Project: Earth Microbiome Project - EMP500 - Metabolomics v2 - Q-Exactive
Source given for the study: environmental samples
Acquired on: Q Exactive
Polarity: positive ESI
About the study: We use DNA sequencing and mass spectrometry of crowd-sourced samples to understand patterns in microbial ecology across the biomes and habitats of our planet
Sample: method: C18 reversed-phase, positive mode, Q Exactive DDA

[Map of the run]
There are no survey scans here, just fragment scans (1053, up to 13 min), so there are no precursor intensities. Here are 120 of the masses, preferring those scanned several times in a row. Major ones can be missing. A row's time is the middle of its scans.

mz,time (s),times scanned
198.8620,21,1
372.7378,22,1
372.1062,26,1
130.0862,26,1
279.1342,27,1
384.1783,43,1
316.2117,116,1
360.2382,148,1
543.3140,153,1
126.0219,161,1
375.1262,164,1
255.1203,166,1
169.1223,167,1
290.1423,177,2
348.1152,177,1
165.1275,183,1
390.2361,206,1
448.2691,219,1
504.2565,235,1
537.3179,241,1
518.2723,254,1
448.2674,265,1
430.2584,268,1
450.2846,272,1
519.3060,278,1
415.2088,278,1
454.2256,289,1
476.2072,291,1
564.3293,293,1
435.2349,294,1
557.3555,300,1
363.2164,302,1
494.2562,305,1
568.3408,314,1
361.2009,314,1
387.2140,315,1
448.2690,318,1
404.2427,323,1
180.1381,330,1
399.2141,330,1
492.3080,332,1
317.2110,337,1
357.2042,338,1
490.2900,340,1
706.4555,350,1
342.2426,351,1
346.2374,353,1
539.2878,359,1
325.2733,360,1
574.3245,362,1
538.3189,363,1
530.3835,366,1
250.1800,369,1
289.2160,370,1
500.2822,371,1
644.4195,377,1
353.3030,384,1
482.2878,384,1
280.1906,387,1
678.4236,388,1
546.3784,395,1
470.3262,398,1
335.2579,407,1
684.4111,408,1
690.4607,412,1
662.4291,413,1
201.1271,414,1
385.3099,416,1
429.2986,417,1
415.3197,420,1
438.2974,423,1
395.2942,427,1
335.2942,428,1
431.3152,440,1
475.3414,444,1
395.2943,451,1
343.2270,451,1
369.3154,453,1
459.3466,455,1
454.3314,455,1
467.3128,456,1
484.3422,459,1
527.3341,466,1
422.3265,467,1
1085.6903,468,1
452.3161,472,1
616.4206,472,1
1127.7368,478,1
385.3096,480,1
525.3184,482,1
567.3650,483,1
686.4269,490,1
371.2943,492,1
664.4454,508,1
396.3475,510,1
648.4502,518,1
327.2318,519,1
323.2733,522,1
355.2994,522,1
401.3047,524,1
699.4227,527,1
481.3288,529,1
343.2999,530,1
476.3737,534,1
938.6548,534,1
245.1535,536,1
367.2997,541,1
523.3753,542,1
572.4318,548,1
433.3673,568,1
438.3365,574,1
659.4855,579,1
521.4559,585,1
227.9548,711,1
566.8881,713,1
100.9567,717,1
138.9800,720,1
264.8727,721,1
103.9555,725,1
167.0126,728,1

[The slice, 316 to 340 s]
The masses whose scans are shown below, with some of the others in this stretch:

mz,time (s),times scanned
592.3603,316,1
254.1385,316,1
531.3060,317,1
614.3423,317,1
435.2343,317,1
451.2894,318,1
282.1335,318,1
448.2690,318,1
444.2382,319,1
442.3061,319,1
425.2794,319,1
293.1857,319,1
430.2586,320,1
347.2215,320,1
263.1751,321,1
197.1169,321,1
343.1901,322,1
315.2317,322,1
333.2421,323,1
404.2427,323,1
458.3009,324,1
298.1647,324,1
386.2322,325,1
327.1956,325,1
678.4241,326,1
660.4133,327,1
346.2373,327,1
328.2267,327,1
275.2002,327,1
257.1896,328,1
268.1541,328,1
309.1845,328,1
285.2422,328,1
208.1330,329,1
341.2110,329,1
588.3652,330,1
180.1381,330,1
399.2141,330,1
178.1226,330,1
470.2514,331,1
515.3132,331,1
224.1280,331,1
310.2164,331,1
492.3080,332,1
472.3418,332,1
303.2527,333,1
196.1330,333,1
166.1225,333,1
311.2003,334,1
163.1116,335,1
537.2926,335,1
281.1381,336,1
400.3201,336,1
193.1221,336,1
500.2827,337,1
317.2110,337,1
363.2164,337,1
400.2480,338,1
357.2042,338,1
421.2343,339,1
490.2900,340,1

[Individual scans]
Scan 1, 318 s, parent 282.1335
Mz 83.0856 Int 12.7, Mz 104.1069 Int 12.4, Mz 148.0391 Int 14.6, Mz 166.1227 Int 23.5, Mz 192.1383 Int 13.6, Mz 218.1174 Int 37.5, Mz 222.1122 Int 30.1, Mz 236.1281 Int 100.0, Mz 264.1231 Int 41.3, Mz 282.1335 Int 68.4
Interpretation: Composition C14H20NO5+; not identified further.
Peaks:
- m/z 282.1335 C14H20NO5+ precursor
- m/z 264.1231 C14H18NO4+ (H2O lost)
- m/z 236.1281 C13H18NO3+ (CH2O2 lost)
- m/z 222.1122 C12H16NO3+ (C2H4O2 lost)
- m/z 218.1174 C13H16NO2+ (CH2O2 + H2O lost)
- m/z 192.1383 C12H18NO+ (C2H2O4 lost)
- m/z 166.1227 C10H16NO+
- m/z 148.0391 C8H6NO2+
- m/z 104.1069 C5H14NO+
- m/z 83.0856 C6H11+

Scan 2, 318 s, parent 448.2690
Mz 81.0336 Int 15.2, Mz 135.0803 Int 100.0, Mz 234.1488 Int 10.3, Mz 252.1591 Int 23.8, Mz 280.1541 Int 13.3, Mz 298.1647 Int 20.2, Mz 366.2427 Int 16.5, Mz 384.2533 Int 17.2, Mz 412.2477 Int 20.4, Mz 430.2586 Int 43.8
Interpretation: Composition C25H38NO6+; not identified further.
Peaks:
- m/z 430.2586 C25H36NO5+ (H2O lost)
- m/z 412.2477 C25H34NO4+ (2 H2O lost)
- m/z 384.2533 C24H34NO3+ (CH2O2 + H2O lost)
- m/z 366.2427 C24H32NO2+
- m/z 298.1647 C15H24NO5+
- m/z 280.1541 C15H22NO4+
- m/z 252.1591 C14H22NO3+
- m/z 234.1488 C14H20NO2+
- m/z 135.0803 C9H11O+
- m/z 81.0336 C5H5O+

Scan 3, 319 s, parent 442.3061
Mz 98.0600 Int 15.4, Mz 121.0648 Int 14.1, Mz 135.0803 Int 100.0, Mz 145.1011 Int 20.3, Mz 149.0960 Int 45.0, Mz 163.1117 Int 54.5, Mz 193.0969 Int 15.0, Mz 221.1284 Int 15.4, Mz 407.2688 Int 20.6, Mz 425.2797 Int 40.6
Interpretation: Likely formula C26H39N3O3 ([M+H]+, ion C26H40N3O3+).
Peaks:
- m/z 425.2797 C26H37N2O3+ (NH3 lost)
- m/z 407.2688 C26H35N2O2+ (H2O + NH3 lost)
- m/z 221.1284 C12H17N2O2+
- m/z 193.0969 C10H13N2O2+
- m/z 163.1117 C11H15O+
- m/z 149.0960 C10H13O+
- m/z 145.1011 C11H13+
- m/z 135.0803 C9H11O+
- m/z 121.0648 C8H9O+
- m/z 98.0600 C5H8NO+

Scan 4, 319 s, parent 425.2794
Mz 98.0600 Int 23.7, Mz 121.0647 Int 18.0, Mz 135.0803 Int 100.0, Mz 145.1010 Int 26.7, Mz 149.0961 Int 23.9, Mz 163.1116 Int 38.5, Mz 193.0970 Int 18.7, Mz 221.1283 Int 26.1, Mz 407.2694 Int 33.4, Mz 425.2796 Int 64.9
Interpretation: Comes out with scan 3, and together they fit one molecule, C26H39N3O3, as [M+H]+ there and [M+H-NH3]+ here. That would make the ion C26H37N2O3+.
Peaks:
- m/z 425.2796 C26H37N2O3+ precursor
- m/z 407.2694 C26H35N2O2+ (H2O lost)
- m/z 221.1283 C12H17N2O2+
- m/z 193.0970 C10H13N2O2+
- m/z 163.1116 C11H15O+
- m/z 149.0961 C10H13O+
- m/z 145.1010 C11H13+
- m/z 135.0803 C9H11O+
- m/z 121.0647 C8H9O+
- m/z 98.0600 C5H8NO+

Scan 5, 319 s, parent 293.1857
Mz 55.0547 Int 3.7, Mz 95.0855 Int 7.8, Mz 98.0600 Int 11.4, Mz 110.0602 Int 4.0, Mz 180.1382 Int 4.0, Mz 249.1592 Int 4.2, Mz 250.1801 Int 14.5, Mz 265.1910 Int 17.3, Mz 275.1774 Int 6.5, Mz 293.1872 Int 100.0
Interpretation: Tentative composition C16H25N2O3+.
Peaks:
- m/z 293.1872 C16H25N2O3+ precursor
- m/z 265.1910 C15H25N2O2+ (CO lost)
- m/z 250.1801 C15H24NO2+ (HNCO lost)
- m/z 249.1592 C14H21N2O2+ (C2H4O lost)
- m/z 180.1382 C11H18NO+
- m/z 110.0602 C6H8NO+
- m/z 98.0600 C5H8NO+
- m/z 95.0855 C7H11+
- m/z 55.0547 C4H7+

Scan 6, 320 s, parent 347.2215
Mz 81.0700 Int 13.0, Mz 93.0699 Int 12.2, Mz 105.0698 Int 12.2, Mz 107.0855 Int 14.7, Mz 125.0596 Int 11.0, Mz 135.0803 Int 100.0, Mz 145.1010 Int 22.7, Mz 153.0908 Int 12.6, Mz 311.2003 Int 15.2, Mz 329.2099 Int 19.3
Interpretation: Composition C21H31O4+; not identified further.
Peaks:
- m/z 311.2003 C21H27O2+ (2 H2O lost)
- m/z 153.0908 C9H13O2+
- m/z 145.1010 C11H13+
- m/z 135.0803 C9H11O+
- m/z 125.0596 C7H9O2+
- m/z 107.0855 C8H11+
- m/z 105.0698 C8H9+
- m/z 93.0699 C7H9+
- m/z 81.0700 C6H9+

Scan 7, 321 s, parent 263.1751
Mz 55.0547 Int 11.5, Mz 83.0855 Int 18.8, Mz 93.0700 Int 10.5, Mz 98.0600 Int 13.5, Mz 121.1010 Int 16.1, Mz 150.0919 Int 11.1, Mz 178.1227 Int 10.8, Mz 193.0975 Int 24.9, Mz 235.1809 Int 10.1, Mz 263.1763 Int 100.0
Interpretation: Tentative composition C15H23N2O2+.
Peaks:
- m/z 263.1763 C15H23N2O2+ precursor
- m/z 235.1809 C14H23N2O+ (CO lost)
- m/z 193.0975 C10H13N2O2+ (C5H10 lost)
- m/z 178.1227 C11H16NO+ (C4H7NO lost)
- m/z 150.0919 C9H12NO+
- m/z 98.0600 C5H8NO+
- m/z 93.0700 C7H9+
- m/z 83.0855 C6H11+
- m/z 55.0547 C4H7+

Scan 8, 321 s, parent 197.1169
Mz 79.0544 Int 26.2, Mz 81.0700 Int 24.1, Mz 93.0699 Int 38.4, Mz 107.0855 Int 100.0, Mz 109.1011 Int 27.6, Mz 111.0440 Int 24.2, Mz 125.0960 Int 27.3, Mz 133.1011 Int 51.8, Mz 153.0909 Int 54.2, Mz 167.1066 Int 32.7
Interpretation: [M+H]+ of C11H16O3; a weak lead is Loliolide, CC1(C)CC(O)CC2(C)OC(=O)C=C12 or something close to it.
Peaks:
- m/z 167.1066 C10H15O2+ (CH2O lost)
- m/z 153.0909 C9H13O2+ (C2H4O lost)
- m/z 125.0960 C8H13O+ (C3H4O2 lost)
- m/z 111.0440 C6H7O2+ (C5H10O lost)
- m/z 109.1011 C8H13+ (C3H4O3 lost)
- m/z 107.0855 C8H11+ (C3H6O3 lost)
- m/z 93.0699 C7H9+
- m/z 81.0700 C6H9+
- m/z 79.0544 C6H7+
Candidates for C11H16O3 [M+H]+, with the chance of each:
- 0.35 Loliolide, CC1(C)CC(O)CC2(C)OC(=O)C=C12
- 0.05 9-ethyl-8-hydroxy-4-oxatricyclo[5.2.1.02,6]decan-3-one, CCC1C(O)C2CC1C1C(=O)OCC21
- 0.04 8-ethyl-9-hydroxy-4-oxatricyclo[5.2.1.02,6]decan-3-one, CCC1C(O)C2CC1C1COC(=O)C21
- 0.04 8-hydroxy-5,5-dimethyl-4-oxatricyclo[5.2.1.02,6]decan-3-one, CC1(C)OC(=O)C2C3CC(O)C(C3)C21
- 0.52 not listed

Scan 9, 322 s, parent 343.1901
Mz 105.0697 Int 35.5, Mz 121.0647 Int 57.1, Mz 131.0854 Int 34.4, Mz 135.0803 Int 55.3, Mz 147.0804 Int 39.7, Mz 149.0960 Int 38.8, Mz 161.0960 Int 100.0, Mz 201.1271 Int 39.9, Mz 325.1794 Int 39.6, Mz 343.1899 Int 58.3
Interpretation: Composition C21H27O4+; not identified further.
Peaks:
- m/z 343.1899 C21H27O4+ precursor
- m/z 325.1794 C21H25O3+ (H2O lost)
- m/z 201.1271 C14H17O+
- m/z 161.0960 C11H13O+
- m/z 149.0960 C10H13O+
- m/z 147.0804 C10H11O+
- m/z 135.0803 C9H11O+
- m/z 131.0854 C10H11+
- m/z 121.0647 C8H9O+
- m/z 105.0697 C8H9+

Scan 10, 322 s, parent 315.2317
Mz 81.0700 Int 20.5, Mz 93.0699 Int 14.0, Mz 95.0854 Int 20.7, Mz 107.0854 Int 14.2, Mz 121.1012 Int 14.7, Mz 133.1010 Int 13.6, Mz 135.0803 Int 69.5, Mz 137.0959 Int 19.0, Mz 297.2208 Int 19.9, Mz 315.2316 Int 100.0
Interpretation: Composition C21H31O2+; not identified further.
Peaks:
- m/z 315.2316 C21H31O2+ precursor
- m/z 297.2208 C21H29O+ (H2O lost)
- m/z 137.0959 C9H13O+
- m/z 135.0803 C9H11O+
- m/z 107.0854 C8H11+
- m/z 95.0854 C7H11+
- m/z 93.0699 C7H9+
- m/z 81.0700 C6H9+

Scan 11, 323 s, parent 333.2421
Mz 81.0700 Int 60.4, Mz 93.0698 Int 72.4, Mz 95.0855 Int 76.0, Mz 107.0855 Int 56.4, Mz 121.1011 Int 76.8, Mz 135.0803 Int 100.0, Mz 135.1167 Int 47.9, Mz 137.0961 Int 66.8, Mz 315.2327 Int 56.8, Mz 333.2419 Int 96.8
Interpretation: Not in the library, but it fragments like 5-(1,2,4a,5-tetramethyl-7-oxo-3,4,8,8a-tetrahydro-2H-naphthalen-1-yl)-3-methylpentanoic acid (CC1=CC(=O)CC2C1(C)CCC(C)C2(C)CCC(C)CC(=O)O) offset by +12.0000 = +C. That gives C21H32O3 ([M+H]+). The link is tentative.
Peaks:
- m/z 333.2419 C21H33O3+ precursor
- m/z 137.0961 C9H13O+
- m/z 135.0803 C9H11O+
- m/z 107.0855 C8H11+
- m/z 95.0855 C7H11+
- m/z 93.0698 C7H9+
- m/z 81.0700 C6H9+

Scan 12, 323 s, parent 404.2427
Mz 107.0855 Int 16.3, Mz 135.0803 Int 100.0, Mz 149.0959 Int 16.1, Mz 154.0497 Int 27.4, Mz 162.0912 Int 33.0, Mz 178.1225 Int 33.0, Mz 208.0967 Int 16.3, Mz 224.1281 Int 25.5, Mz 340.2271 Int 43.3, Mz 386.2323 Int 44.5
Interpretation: Likely formula C23H33NO5 ([M+H]+, ion C23H34NO5+). Class: Prenol lipids.
Peaks:
- m/z 386.2323 C23H32NO4+ (H2O lost)
- m/z 340.2271 C22H30NO2+ (CH2O2 + H2O lost)
- m/z 224.1281 C12H18NO3+
- m/z 208.0967 C11H14NO3+
- m/z 178.1225 C11H16NO+
- m/z 162.0912 C10H12NO+
- m/z 154.0497 C7H8NO3+
- m/z 149.0959 C10H13O+
- m/z 135.0803 C9H11O+
- m/z 107.0855 C8H11+

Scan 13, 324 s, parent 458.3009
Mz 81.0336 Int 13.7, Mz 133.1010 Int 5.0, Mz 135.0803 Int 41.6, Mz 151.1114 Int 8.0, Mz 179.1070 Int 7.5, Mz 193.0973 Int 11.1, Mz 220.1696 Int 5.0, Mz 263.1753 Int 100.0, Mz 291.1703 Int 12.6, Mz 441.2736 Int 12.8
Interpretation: Composition C26H40N3O4+; not identified further.
Peaks:
- m/z 441.2736 C26H37N2O4+ (NH3 lost)
- m/z 291.1703 C16H23N2O3+
- m/z 263.1753 C15H23N2O2+
- m/z 220.1696 C14H22NO+
- m/z 193.0973 C10H13N2O2+
- m/z 179.1070 C11H15O2+
- m/z 151.1114 C10H15O+
- m/z 135.0803 C9H11O+
- m/z 81.0336 C5H5O+

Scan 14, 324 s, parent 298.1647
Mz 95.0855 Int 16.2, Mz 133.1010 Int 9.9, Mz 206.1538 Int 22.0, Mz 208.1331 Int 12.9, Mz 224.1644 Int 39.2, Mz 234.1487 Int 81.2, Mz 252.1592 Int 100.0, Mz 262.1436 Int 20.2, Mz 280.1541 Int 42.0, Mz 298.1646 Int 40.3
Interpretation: Likely formula C15H23NO5 ([M+H]+, ion C15H24NO5+).
Peaks:
- m/z 298.1646 C15H24NO5+ precursor
- m/z 280.1541 C15H22NO4+ (H2O lost)
- m/z 262.1436 C15H20NO3+ (2 H2O lost)
- m/z 252.1592 C14H22NO3+ (CH2O2 lost)
- m/z 234.1487 C14H20NO2+ (CH2O2 + H2O lost)
- m/z 224.1644 C13H22NO2+ (C2H2O3 lost)
- m/z 208.1331 C12H18NO2+ (C3H6O3 lost)
- m/z 206.1538 C13H20NO+ (C2H4O4 lost)
- m/z 95.0855 C7H11+

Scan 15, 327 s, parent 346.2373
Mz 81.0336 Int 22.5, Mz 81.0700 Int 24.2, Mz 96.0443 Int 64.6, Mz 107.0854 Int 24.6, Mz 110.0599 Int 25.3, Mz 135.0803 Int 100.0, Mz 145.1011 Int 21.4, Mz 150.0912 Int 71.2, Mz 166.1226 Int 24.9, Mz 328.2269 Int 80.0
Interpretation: Likely formula C21H31NO3 ([M+H]+, ion C21H32NO3+).
Peaks:
- m/z 328.2269 C21H30NO2+ (H2O lost)
- m/z 166.1226 C10H16NO+
- m/z 150.0912 C9H12NO+
- m/z 145.1011 C11H13+
- m/z 135.0803 C9H11O+
- m/z 110.0599 C6H8NO+
- m/z 107.0854 C8H11+
- m/z 96.0443 C5H6NO+
- m/z 81.0700 C6H9+
- m/z 81.0336 C5H5O+

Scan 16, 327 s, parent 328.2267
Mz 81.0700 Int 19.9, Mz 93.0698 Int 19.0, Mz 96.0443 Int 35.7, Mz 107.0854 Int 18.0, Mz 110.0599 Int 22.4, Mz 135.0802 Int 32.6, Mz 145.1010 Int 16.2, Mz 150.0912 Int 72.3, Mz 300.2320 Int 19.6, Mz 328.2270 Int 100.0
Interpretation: Appears at about the same time as scan 15, and the two masses fit one molecule, C21H31NO3, as [M+H]+ there and [M+H-H2O]+ here. So this ion is probably C21H30NO2+.
Peaks:
- m/z 328.2270 C21H30NO2+ precursor
- m/z 300.2320 C20H30NO+ (CO lost)
- m/z 150.0912 C9H12NO+
- m/z 145.1010 C11H13+
- m/z 135.0802 C9H11O+
- m/z 110.0599 C6H8NO+
- m/z 107.0854 C8H11+
- m/z 96.0443 C5H6NO+
- m/z 93.0698 C7H9+
- m/z 81.0700 C6H9+

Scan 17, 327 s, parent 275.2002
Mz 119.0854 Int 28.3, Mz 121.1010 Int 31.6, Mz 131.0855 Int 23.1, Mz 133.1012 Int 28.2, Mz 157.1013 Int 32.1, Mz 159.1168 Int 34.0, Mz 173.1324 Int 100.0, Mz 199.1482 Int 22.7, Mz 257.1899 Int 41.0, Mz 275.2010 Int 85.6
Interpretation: Composition C18H27O2+; not identified further. Class: Prenol lipids.
Peaks:
- m/z 275.2010 C18H27O2+ precursor
- m/z 257.1899 C18H25O+ (H2O lost)
- m/z 199.1482 C15H19+ (C3H8O2 lost)
- m/z 173.1324 C13H17+
- m/z 159.1168 C12H15+
- m/z 157.1013 C12H13+
- m/z 131.0855 C10H11+
- m/z 119.0854 C9H11+

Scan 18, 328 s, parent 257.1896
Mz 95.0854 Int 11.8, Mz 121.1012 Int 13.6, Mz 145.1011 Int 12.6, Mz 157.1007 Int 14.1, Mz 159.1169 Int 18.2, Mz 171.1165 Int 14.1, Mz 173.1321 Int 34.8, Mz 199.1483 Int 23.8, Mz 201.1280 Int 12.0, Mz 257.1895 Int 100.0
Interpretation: Composition C18H25O+; not identified further. Class: Prenol lipids.
Peaks:
- m/z 257.1895 C18H25O+ precursor
- m/z 201.1280 C14H17O+ (C4H8 lost)
- m/z 199.1483 C15H19+ (C3H6O lost)
- m/z 173.1321 C13H17+ (C5H8O lost)
- m/z 171.1165 C13H15+ (C5H10O lost)
- m/z 159.1169 C12H15+ (C6H10O lost)
- m/z 157.1007 C12H13+
- m/z 145.1011 C11H13+
- m/z 95.0854 C7H11+

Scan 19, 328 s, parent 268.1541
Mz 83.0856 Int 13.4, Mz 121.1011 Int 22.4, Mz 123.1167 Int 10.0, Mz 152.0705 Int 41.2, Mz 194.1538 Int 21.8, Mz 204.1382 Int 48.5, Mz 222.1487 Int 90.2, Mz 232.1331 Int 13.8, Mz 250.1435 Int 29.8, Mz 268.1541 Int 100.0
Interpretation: Composition C14H22NO4+; not identified further.
Peaks:
- m/z 268.1541 C14H22NO4+ precursor
- m/z 250.1435 C14H20NO3+ (H2O lost)
- m/z 232.1331 C14H18NO2+ (2 H2O lost)
- m/z 222.1487 C13H20NO2+ (CH2O2 lost)
- m/z 204.1382 C13H18NO+ (CH2O2 + H2O lost)
- m/z 194.1538 C12H20NO+ (C2H2O3 lost)
- m/z 152.0705 C8H10NO2+
- m/z 83.0856 C6H11+

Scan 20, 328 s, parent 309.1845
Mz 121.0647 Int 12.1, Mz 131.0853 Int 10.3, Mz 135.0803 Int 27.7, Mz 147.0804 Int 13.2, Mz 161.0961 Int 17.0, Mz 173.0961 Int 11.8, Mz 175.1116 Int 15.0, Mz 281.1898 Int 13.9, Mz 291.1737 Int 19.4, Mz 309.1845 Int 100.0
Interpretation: Composition C21H25O2+; not identified further.
Peaks:
- m/z 309.1845 C21H25O2+ precursor
- m/z 291.1737 C21H23O+ (H2O lost)
- m/z 281.1898 C20H25O+ (CO lost)
- m/z 175.1116 C12H15O+
- m/z 173.0961 C12H13O+
- m/z 161.0961 C11H13O+
- m/z 147.0804 C10H11O+
- m/z 135.0803 C9H11O+
- m/z 131.0853 C10H11+
- m/z 121.0647 C8H9O+

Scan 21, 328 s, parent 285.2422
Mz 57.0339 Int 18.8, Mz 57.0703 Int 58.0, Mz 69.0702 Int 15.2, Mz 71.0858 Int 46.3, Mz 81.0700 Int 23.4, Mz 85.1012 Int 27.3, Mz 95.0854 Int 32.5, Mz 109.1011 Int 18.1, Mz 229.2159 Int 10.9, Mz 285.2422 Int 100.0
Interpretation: MG 14:0, C17H34O4, [M+H-H2O]+ (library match). The spectrum gives chain length, not branching or attachment site. Compound class: monoacylglycerol.
Peaks:
- m/z 285.2422 C17H33O3+ precursor
- m/z 229.2159 C14H29O2+ (C3H4O lost)
- m/z 109.1011 C8H13+
- m/z 95.0854 C7H11+
- m/z 85.1012 C6H13+
- m/z 81.0700 C6H9+
- m/z 71.0858 C5H11+
- m/z 69.0702 C5H9+
- m/z 57.0703 C4H9+
- m/z 57.0339 C3H5O+

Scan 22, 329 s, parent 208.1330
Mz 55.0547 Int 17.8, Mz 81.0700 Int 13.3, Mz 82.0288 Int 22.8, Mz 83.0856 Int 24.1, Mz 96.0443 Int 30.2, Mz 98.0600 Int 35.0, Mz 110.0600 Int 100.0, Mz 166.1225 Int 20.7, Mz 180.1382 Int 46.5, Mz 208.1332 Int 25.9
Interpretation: Composition C12H18NO2+; not identified further.
Peaks:
- m/z 208.1332 C12H18NO2+ precursor
- m/z 180.1382 C11H18NO+ (CO lost)
- m/z 166.1225 C10H16NO+ (C2H2O lost)
- m/z 110.0600 C6H8NO+ (C6H10O lost)
- m/z 98.0600 C5H8NO+
- m/z 96.0443 C5H6NO+
- m/z 83.0856 C6H11+
- m/z 82.0288 C4H4NO+
- m/z 81.0700 C6H9+
- m/z 55.0547 C4H7+

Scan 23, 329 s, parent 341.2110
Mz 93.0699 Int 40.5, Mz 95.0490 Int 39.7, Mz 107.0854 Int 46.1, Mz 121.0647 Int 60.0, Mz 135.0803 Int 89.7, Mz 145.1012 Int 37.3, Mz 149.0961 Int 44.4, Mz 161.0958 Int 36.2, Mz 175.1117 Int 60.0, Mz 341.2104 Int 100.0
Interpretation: Composition C22H29O3+; not identified further.
Peaks:
- m/z 341.2104 C22H29O3+ precursor
- m/z 175.1117 C12H15O+
- m/z 161.0958 C11H13O+
- m/z 149.0961 C10H13O+
- m/z 145.1012 C11H13+
- m/z 135.0803 C9H11O+
- m/z 121.0647 C8H9O+
- m/z 107.0854 C8H11+
- m/z 95.0490 C6H7O+
- m/z 93.0699 C7H9+

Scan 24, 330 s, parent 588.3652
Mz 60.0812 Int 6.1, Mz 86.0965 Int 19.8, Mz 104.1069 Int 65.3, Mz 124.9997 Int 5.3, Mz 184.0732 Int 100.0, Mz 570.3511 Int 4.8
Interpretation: [M+H]+ of PC 22:3, C30H54NO8P.
Peaks:
- m/z 184.0732 C5H15NO4P+
- m/z 124.9997 C2H6O4P+
- m/z 104.1069 C5H14NO+
- m/z 86.0965 C5H12N+
- m/z 60.0812 C3H10N+

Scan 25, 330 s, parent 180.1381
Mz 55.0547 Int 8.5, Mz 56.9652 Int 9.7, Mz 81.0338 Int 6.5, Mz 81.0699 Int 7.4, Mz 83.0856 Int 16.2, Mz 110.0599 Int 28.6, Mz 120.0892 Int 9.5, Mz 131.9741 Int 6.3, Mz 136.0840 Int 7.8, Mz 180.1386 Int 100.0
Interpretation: Composition C11H18NO+; not identified further.
Peaks:
- m/z 180.1386 C11H18NO+ precursor
- m/z 110.0599 C6H8NO+ (C5H10 lost)
- m/z 83.0856 C6H11+ (C5H7NO lost)
- m/z 81.0699 C6H9+ (C5H9NO lost)
- m/z 81.0338 C5H5O+ (C6H13N lost)
- m/z 55.0547 C4H7+

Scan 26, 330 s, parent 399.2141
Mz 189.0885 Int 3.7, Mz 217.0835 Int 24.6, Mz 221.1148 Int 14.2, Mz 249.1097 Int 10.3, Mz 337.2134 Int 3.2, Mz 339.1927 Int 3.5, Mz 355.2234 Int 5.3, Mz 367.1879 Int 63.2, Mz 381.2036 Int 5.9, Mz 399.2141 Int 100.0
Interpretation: Likely formula C22H32O5 ([M+Na]+, ion C22H32NaO5+).
Peaks:
- m/z 399.2141 C22H32NaO5+ precursor
- m/z 381.2036 C22H30NaO4+ (H2O lost)
- m/z 367.1879 C21H28NaO4+ (CH4O lost)
- m/z 355.2234 C21H32NaO3+ (CO2 lost)
- m/z 339.1927 C20H28NaO3+ (C2H4O2 lost)
- m/z 337.2134 C21H30NaO2+ (CH2O3 lost)
- m/z 249.1097 C12H18NaO4+
- m/z 221.1148 C11H18NaO3+
- m/z 217.0835 C11H14NaO3+
- m/z 189.0885 C10H14NaO2+

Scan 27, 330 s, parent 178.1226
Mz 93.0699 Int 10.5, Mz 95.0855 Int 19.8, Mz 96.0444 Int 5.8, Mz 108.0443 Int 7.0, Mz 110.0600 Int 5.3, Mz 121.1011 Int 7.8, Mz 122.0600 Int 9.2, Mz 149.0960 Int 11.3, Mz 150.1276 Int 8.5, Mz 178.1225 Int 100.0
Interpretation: Composition C11H16NO+; not identified further.
Peaks:
- m/z 178.1225 C11H16NO+ precursor
- m/z 150.1276 C10H16N+ (CO lost)
- m/z 149.0960 C10H13O+ (CH3N lost)
- m/z 122.0600 C7H8NO+ (C4H8 lost)
- m/z 110.0600 C6H8NO+ (C5H8 lost)
- m/z 108.0443 C6H6NO+ (C5H10 lost)
- m/z 96.0444 C5H6NO+ (C6H10 lost)
- m/z 95.0855 C7H11+ (C4H5NO lost)
- m/z 93.0699 C7H9+ (C4H7NO lost)

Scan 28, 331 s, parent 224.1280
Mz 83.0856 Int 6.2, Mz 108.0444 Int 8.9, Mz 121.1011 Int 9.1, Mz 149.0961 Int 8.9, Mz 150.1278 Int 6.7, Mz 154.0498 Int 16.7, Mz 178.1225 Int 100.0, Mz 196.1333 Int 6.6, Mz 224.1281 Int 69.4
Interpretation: Composition C12H18NO3+; not identified further. Class: Carboxylic acids and derivatives.
Peaks:
- m/z 224.1281 C12H18NO3+ precursor
- m/z 196.1333 C11H18NO2+ (CO lost)
- m/z 178.1225 C11H16NO+ (CH2O2 lost)
- m/z 154.0498 C7H8NO3+ (C5H10 lost)
- m/z 150.1278 C10H16N+ (C2H2O3 lost)
- m/z 149.0961 C10H13O+ (C2H5NO2 lost)
- m/z 108.0444 C6H6NO+
- m/z 83.0856 C6H11+

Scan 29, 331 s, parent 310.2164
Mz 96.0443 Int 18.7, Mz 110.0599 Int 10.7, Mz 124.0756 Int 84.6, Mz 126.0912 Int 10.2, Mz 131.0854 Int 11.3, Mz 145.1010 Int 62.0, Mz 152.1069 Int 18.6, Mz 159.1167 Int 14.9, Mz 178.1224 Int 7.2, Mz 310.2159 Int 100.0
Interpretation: Comes out with scan 15, and together they fit one molecule, C21H31NO3, as [M+H]+ there and [M+H-2H2O]+ here. That would make the ion C21H28NO+.
Peaks:
- m/z 310.2159 C21H28NO+ precursor
- m/z 178.1224 C11H16NO+
- m/z 159.1167 C12H15+
- m/z 152.1069 C9H14NO+
- m/z 145.1010 C11H13+
- m/z 131.0854 C10H11+
- m/z 126.0912 C7H12NO+
- m/z 124.0756 C7H10NO+
- m/z 110.0599 C6H8NO+
- m/z 96.0443 C5H6NO+

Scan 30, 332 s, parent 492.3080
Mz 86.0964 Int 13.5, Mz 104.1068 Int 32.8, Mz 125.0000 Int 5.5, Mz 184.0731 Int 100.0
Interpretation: lysophosphatidylcholine; LPC 16:2; C24H46NO7P; [M+H]+. Double-bond position and branching are not determined.
Peaks:
- m/z 184.0731 C5H15NO4P+
- m/z 125.0000 C2H6O4P+
- m/z 104.1068 C5H14NO+
- m/z 86.0964 C5H12N+

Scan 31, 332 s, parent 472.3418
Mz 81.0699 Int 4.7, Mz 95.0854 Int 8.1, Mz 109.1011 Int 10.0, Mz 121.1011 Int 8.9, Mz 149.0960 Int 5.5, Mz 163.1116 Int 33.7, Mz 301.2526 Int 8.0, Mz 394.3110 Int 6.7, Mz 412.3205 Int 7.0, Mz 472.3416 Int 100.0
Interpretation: Tentative composition C29H46NO4+.
Peaks:
- m/z 472.3416 C29H46NO4+ precursor
- m/z 412.3205 C27H42NO2+ (C2H4O2 lost)
- m/z 394.3110 C27H40NO+ (C2H6O3 lost)
- m/z 301.2526 C21H33O+
- m/z 163.1116 C11H15O+
- m/z 149.0960 C10H13O+
- m/z 109.1011 C8H13+
- m/z 95.0854 C7H11+
- m/z 81.0699 C6H9+

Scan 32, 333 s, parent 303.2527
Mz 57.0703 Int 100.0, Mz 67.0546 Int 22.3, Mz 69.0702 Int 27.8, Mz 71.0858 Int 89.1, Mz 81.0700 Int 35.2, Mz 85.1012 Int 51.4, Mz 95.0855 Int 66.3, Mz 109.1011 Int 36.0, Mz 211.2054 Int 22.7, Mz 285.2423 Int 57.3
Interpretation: Elutes with scan 21, and together they fit one molecule, C17H34O4, as [M+H-H2O]+ there and [M+H]+ here. [M+H]+ of MG 14:0, C17H34O4; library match, given at the level the spectrum supports. (monoacylglycerol).
Peaks:
- m/z 285.2423 C17H33O3+ (H2O lost)
- m/z 211.2054 C14H27O+ (C3H8O3 lost)
- m/z 109.1011 C8H13+
- m/z 95.0855 C7H11+
- m/z 85.1012 C6H13+
- m/z 81.0700 C6H9+
- m/z 71.0858 C5H11+
- m/z 69.0702 C5H9+
- m/z 67.0546 C5H7+
- m/z 57.0703 C4H9+

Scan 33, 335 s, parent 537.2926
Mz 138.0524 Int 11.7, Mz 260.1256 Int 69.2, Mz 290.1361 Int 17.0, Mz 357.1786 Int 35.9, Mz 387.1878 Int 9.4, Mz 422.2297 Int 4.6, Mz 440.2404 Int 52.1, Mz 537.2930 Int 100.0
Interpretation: Tentative composition C24H46N2O9P+. This ion alone may not settle the call.
Peaks:
- m/z 537.2930 C24H46N2O9P+ precursor
- m/z 440.2404 C19H39NO8P+ (C5H7NO lost)
- m/z 422.2297 C19H37NO7P+
- m/z 357.1786 C13H30N2O7P+
- m/z 290.1361 C9H25NO7P+
- m/z 260.1256 C8H23NO6P+

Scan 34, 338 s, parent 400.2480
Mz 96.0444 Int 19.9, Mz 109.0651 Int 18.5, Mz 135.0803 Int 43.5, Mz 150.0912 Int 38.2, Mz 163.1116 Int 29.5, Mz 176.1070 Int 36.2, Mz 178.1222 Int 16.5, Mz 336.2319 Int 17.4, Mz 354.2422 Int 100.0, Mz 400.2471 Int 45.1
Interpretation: Composition C24H34NO4+; not identified further. Class: Prenol lipids.
Peaks:
- m/z 400.2471 C24H34NO4+ precursor
- m/z 354.2422 C23H32NO2+ (CH2O2 lost)
- m/z 336.2319 C23H30NO+ (CH2O2 + H2O lost)
- m/z 178.1222 C11H16NO+
- m/z 176.1070 C11H14NO+
- m/z 163.1116 C11H15O+
- m/z 150.0912 C9H12NO+
- m/z 135.0803 C9H11O+
- m/z 109.0651 C7H9O+
- m/z 96.0444 C5H6NO+

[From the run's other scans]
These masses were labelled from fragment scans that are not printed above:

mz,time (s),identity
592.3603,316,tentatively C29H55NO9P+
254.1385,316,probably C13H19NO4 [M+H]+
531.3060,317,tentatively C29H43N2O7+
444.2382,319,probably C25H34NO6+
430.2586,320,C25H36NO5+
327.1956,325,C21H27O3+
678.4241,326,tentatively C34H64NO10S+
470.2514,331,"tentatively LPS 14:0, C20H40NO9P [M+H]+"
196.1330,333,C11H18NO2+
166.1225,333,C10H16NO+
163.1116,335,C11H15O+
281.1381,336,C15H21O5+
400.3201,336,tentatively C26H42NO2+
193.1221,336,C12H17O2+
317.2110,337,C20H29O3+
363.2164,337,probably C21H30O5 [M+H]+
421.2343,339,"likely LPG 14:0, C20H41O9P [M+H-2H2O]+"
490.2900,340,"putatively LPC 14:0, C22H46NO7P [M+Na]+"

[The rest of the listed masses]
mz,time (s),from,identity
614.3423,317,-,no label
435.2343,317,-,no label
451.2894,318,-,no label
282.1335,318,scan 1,C14H20NO5+
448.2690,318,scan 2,C25H38NO6+
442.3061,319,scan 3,probably C26H39N3O3 [M+H]+
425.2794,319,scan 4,C26H37N2O3+
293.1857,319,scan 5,tentatively C16H25N2O3+
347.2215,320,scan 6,C21H31O4+
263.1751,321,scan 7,tentatively C15H23N2O2+
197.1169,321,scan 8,"tentatively Loliolide or an isomer, C11H16O3 [M+H]+"
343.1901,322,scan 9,C21H27O4+
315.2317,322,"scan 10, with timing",probably [M+H-H2O]+ of the molecule that gives 333.2421 (C21H32O3)
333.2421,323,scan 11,probably C21H32O3 [M+H]+
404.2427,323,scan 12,probably C23H33NO5 [M+H]+
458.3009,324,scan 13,C26H40N3O4+
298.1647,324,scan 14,probably C15H23NO5 [M+H]+
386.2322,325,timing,probably [M+H-H2O]+ of the molecule that gives 404.2427 (C23H33NO5)
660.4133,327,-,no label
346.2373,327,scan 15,probably C21H31NO3 [M+H]+
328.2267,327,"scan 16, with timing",probably [M+H-H2O]+ of the molecule that gives 346.2373 (C21H31NO3)
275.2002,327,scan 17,C18H27O2+
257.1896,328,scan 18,C18H25O+
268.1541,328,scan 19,C14H22NO4+
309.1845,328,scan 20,C21H25O2+
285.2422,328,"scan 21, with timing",probably [M+H-H2O]+ of the molecule that gives 303.2527 (putatively MG 14:0)
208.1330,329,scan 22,C12H18NO2+
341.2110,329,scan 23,C22H29O3+
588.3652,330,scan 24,"PC 22:3, C30H54NO8P [M+H]+"
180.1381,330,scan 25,C11H18NO+
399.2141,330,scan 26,probably C22H32O5 [M+Na]+
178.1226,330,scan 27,C11H16NO+
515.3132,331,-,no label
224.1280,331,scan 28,C12H18NO3+
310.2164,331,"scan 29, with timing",probably [M+H-2H2O]+ of the molecule that gives 346.2373 (C21H31NO3)
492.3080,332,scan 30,"LPC 16:2, C24H46NO7P [M+H]+"
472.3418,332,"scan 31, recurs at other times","tentatively C29H46NO4+ (perhaps background, or a peak's tail)"
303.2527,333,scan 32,"putatively MG 14:0, C17H34O4 [M+H]+"
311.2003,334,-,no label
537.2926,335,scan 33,tentatively C24H46N2O9P+
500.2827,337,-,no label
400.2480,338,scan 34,C24H34NO4+
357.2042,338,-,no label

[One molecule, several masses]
- At 323 s, 2 masses probably come from one molecule, C21H32O3: 333.2421 [M+H]+ and 315.2317 [M+H-H2O]+.
- At 323 s, 2 masses probably come from one molecule, C23H33NO5: 404.2427 [M+H]+ and 386.2322 [M+H-H2O]+.
- At 327 s, 3 masses probably come from one molecule, C21H31NO3: 346.2373 [M+H]+, 328.2267 [M+H-H2O]+ and 310.2164 [M+H-2H2O]+.
- At 333 s, 2 masses probably come from one molecule, putatively MG 14:0 (C17H34O4): 303.2527 [M+H]+ and 285.2422 [M+H-H2O]+.